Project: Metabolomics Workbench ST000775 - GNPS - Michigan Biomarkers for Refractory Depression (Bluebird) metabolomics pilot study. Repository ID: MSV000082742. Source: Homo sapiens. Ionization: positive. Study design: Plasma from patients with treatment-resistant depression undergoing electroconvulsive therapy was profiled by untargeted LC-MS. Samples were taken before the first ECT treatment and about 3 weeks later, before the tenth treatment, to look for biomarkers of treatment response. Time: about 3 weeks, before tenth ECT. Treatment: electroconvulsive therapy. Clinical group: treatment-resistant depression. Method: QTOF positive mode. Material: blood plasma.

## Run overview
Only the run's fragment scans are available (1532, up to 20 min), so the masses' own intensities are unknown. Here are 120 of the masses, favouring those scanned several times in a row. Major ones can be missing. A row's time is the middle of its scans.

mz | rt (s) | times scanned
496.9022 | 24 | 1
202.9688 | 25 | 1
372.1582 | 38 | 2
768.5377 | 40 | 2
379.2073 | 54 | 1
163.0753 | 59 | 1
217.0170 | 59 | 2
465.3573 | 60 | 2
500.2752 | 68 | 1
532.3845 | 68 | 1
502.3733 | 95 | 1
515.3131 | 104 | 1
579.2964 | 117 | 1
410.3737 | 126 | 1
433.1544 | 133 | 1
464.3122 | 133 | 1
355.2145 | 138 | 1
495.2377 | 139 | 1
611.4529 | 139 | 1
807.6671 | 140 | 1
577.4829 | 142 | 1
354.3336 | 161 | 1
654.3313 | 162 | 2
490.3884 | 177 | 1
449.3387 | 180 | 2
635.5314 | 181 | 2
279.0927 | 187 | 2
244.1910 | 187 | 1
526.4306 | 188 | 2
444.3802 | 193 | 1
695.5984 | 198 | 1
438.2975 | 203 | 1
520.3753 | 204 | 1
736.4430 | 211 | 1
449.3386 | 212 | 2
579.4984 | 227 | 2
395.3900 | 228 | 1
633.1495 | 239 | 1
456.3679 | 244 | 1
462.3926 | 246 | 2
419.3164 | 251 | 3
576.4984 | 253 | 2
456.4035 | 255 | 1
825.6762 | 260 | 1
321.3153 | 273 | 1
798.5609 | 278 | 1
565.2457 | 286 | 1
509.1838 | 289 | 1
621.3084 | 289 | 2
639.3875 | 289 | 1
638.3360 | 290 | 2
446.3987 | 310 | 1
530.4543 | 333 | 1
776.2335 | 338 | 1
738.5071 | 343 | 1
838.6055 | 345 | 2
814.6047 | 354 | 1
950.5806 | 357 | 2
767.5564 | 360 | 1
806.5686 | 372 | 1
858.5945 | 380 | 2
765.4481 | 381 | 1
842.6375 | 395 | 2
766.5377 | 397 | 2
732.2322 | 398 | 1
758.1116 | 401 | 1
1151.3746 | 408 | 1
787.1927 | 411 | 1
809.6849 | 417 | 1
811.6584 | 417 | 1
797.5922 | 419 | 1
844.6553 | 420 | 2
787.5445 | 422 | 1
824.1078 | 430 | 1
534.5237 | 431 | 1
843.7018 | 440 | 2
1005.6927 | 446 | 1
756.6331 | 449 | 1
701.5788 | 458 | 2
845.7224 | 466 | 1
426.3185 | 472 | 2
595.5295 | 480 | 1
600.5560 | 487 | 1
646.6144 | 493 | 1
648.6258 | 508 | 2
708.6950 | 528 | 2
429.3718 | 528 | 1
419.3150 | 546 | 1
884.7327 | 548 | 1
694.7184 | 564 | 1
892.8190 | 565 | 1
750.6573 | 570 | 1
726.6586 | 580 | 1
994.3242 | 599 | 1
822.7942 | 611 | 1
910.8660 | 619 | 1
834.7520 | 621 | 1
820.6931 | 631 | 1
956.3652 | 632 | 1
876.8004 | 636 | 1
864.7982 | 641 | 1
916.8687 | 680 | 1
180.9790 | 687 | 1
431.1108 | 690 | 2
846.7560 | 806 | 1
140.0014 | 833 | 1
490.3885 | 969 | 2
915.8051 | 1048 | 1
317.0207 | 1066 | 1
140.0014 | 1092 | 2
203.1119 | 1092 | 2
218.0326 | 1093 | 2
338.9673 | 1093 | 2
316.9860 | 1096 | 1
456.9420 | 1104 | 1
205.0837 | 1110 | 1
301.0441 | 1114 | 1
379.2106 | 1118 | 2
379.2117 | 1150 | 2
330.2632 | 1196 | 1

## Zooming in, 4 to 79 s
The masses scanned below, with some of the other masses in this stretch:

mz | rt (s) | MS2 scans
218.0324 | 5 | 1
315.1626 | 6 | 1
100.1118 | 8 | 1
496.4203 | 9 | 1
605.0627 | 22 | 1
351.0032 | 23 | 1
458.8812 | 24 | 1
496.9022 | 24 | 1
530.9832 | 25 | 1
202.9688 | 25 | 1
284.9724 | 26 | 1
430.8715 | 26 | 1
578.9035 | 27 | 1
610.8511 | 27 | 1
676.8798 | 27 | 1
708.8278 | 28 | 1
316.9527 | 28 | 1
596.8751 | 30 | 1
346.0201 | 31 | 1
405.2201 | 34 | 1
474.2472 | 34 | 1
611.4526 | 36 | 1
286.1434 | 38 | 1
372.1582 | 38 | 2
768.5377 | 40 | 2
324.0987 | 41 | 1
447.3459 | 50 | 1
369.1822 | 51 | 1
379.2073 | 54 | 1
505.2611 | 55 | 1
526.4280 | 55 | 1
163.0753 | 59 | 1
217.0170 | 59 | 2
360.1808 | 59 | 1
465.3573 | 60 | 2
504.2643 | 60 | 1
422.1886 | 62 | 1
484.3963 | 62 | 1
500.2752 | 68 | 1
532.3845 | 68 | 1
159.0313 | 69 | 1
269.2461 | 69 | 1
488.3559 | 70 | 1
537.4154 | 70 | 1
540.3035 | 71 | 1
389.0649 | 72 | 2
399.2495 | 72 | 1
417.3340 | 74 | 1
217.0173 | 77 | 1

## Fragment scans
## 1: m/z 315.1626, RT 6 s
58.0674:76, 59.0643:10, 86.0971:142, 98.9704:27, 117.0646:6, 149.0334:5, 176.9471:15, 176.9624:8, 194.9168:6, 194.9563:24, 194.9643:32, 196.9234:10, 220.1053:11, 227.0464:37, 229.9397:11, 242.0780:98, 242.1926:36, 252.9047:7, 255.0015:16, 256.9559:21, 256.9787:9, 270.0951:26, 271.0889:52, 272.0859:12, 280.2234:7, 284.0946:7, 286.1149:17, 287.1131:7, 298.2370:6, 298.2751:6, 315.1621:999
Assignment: Tentatively Clomipramine, CN(C)CCCN1c2ccccc2CCc2ccc(Cl)cc21 (C19H23ClN2, [M+H]+).

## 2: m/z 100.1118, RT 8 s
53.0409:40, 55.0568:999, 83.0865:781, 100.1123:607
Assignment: Composition C6H14N+; not identified further.

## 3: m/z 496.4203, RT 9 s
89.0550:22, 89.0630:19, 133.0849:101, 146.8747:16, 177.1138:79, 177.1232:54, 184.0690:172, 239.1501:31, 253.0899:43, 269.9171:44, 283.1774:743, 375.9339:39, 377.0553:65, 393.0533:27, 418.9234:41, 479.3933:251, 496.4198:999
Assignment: Ion formula probably C26H58NO7+. The call may need more than this one scan.

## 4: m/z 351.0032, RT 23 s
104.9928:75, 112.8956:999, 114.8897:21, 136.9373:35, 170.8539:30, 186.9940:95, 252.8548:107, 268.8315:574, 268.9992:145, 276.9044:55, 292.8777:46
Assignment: Reads as inorganic or metal-containing ion. Estimated probability 0.80.

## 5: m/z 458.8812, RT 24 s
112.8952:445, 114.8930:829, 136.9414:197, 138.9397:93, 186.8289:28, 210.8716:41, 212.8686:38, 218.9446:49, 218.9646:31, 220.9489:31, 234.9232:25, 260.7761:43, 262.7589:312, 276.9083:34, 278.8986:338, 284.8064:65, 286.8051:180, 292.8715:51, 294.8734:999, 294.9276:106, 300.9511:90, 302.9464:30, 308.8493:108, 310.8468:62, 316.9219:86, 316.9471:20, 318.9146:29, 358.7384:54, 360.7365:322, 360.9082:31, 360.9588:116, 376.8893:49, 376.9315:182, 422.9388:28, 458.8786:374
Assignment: Reads as inorganic or metal-containing ion. Estimated probability 0.80.

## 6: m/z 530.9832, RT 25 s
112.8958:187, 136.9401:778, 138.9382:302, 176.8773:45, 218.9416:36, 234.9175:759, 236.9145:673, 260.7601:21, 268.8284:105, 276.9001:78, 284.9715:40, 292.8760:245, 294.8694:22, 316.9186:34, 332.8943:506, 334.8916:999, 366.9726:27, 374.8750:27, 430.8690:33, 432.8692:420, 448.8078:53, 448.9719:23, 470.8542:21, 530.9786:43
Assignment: Reads as inorganic or metal-containing ion. Estimated probability 0.80.

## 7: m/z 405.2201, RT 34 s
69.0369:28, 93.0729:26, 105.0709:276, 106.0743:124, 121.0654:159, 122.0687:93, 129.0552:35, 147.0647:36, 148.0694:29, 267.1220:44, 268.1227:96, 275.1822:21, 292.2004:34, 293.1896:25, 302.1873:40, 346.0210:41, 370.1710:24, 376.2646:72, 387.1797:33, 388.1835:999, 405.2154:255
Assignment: Formula candidates: C22H33N2O3S+ 0.12. Small ions: 121.0654 C8H9O+, 105.0709 C8H9+.

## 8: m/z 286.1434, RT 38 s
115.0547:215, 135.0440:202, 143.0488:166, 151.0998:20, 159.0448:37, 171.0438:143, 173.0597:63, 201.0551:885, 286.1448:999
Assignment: [M+H]+, C17H19NO3, O=C(C=CC=Cc1ccc2c(c1)OCO2)N1CCCCC1, Piperine [level 2] Isomers are not excluded.
Fragment ions: 286.1448: precursor; 201.0551: C12H9O3+ (piece *C(=O)C=CC=Cc1ccc2c(c1)OCO2); 173.0597: C11H9O2+ (piece *C=CC=Cc1ccc2c(c1)OCO2); 171.0438: C11H7O2+; 159.0448: C10H7O2+; 143.0488: C10H7O+; 135.0440: C8H7O2+; 115.0547: C9H7+

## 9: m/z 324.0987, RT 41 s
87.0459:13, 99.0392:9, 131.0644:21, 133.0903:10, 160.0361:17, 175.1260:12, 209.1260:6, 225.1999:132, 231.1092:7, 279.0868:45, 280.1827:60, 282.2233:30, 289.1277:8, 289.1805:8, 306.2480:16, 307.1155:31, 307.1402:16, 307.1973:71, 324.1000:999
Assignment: Appears at about the same time as scan 8, and the two masses fit one molecule, C17H19NO3, as [M+H]+ there and [M+K]+ here. That would make the ion C17H19KNO3+.

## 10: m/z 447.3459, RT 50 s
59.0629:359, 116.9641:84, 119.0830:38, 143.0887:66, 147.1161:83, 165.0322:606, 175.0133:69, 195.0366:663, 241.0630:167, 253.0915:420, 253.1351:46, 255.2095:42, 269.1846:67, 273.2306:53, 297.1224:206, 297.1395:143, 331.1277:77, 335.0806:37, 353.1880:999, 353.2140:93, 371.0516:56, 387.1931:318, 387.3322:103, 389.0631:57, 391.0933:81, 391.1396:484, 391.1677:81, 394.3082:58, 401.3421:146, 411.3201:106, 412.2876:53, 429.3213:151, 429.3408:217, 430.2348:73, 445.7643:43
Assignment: Ion formula probably C28H47O4+. The call may need more than this one scan.

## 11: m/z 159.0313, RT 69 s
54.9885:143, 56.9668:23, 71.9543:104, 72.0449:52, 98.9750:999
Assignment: Reads as inorganic or metal-containing ion. Estimated probability 0.80.

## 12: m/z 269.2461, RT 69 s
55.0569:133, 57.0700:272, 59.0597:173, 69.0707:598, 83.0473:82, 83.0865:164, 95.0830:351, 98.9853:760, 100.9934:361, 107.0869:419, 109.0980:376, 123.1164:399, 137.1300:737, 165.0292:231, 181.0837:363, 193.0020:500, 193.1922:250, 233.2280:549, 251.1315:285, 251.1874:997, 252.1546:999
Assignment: Small ions: 123.1164 C9H15+, 69.0707 C5H9+, 59.0597 C2H7N2+, 57.0700 C4H9+.

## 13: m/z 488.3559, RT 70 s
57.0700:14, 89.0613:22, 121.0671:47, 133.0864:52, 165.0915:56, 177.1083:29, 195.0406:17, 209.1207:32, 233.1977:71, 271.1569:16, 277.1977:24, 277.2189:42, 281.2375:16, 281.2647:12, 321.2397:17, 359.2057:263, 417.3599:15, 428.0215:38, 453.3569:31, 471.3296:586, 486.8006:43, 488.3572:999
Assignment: Likely CC(C)(C)CC(C)(C)c1ccc(OCCOCCOCCOCCOCCOCCO)cc1 (C26H46O7, [M+NH4]+). Estimated probability 0.76.
Fragment ions: 488.3572: precursor; 471.3296: C26H47O7+; 359.2057: C18H31O7+ (piece *c1ccc(OCCOCCOCCOCCOCCOCCO)cc1); 165.0915: C10H13O2+
Structure candidates for C26H46O7 [M+NH4]+, most likely first: CC(C)(C)CC(C)(C)c1ccc(OCCOCCOCCOCCOCCOCCO)cc1 0.76; something else 0.24

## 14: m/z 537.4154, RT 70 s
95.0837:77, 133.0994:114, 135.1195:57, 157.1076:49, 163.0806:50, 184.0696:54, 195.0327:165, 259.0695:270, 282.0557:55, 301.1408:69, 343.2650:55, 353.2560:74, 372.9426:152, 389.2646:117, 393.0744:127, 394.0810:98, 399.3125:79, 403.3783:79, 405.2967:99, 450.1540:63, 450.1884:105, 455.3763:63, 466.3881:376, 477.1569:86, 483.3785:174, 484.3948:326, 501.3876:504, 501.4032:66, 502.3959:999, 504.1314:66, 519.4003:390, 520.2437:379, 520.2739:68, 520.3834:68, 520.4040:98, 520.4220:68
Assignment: Ion formula probably C32H57O6+.

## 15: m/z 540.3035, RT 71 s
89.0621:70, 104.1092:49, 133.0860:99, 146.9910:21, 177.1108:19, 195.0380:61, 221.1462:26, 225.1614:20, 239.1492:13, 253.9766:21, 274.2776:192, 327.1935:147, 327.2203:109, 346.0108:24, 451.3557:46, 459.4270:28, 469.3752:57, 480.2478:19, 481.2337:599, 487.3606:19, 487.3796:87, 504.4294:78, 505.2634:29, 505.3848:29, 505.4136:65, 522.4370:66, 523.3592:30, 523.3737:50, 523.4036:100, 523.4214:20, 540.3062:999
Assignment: A weak lead: LPC 18:3, C26H48NO7P, [M+Na]+. This ion alone may not settle the call. Estimated probability 0.62.
Fragment ions: 540.3062: precursor; 481.2337: C23H39NaO7P+

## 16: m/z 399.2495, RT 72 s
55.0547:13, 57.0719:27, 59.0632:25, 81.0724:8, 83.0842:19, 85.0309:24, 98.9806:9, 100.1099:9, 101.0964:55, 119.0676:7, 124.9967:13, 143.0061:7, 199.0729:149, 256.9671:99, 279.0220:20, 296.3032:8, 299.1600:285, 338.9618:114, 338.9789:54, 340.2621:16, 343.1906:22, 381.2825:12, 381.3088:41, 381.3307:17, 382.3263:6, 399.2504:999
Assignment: Composition C18H40O7P+; not identified further. This scan alone may not settle the call.

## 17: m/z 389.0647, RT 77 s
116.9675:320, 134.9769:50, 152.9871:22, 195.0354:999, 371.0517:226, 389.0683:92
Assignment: The ion at 195.0354 would be the monomer if this is a proton-bound dimer.

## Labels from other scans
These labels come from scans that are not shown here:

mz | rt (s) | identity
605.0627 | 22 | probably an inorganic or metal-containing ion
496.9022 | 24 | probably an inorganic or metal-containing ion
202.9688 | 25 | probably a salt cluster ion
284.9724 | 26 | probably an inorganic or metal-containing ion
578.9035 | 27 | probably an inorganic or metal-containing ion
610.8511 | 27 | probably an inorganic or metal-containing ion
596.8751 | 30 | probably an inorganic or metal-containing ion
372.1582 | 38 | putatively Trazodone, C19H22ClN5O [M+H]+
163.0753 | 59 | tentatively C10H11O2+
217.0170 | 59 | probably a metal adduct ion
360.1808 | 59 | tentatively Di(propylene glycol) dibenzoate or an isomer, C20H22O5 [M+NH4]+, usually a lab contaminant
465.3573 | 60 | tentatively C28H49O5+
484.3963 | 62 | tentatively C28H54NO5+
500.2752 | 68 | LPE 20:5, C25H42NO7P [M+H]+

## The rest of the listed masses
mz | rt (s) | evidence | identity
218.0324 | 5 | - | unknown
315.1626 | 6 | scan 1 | tentatively Clomipramine, C19H23ClN2 [M+H]+
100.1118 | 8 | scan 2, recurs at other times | probably C6H14N+ (perhaps background, or a peak's tail)
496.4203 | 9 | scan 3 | tentatively C26H58NO7+
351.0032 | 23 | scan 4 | probably an inorganic or metal-containing ion
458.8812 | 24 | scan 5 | probably an inorganic or metal-containing ion
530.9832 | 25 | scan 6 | probably an inorganic or metal-containing ion
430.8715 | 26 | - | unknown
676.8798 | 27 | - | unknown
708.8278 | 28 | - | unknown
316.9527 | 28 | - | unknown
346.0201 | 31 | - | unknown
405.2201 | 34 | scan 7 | unknown
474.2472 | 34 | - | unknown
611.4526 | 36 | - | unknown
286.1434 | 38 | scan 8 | putatively Piperine, C17H19NO3 [M+H]+
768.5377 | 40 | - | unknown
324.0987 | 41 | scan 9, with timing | probably [M+K]+ of the molecule that gives 286.1434 (putatively Piperine)
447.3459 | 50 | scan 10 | tentatively C28H47O4+
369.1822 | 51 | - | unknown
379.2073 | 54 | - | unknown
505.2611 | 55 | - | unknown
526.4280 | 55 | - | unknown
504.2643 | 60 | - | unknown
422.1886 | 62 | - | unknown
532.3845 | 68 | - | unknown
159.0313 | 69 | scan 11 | probably an inorganic or metal-containing ion
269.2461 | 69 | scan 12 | unknown
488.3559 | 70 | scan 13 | likely CC(C)(C)CC(C)(C)c1ccc(OCCOCCOCCOCCOCCOCCO)cc1, C26H46O7 [M+NH4]+, usually a lab contaminant
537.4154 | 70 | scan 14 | tentatively C32H57O6+
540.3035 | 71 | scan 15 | tentatively LPC 18:3, C26H48NO7P [M+Na]+
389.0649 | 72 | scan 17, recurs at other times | unknown (perhaps background, or a peak's tail)
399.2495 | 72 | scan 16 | probably C18H40O7P+
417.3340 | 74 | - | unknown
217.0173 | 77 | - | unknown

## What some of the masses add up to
- At 38 s, 2 masses probably come from one molecule, putatively Piperine (C17H19NO3): 286.1434 [M+H]+ and 324.0987 [M+K]+.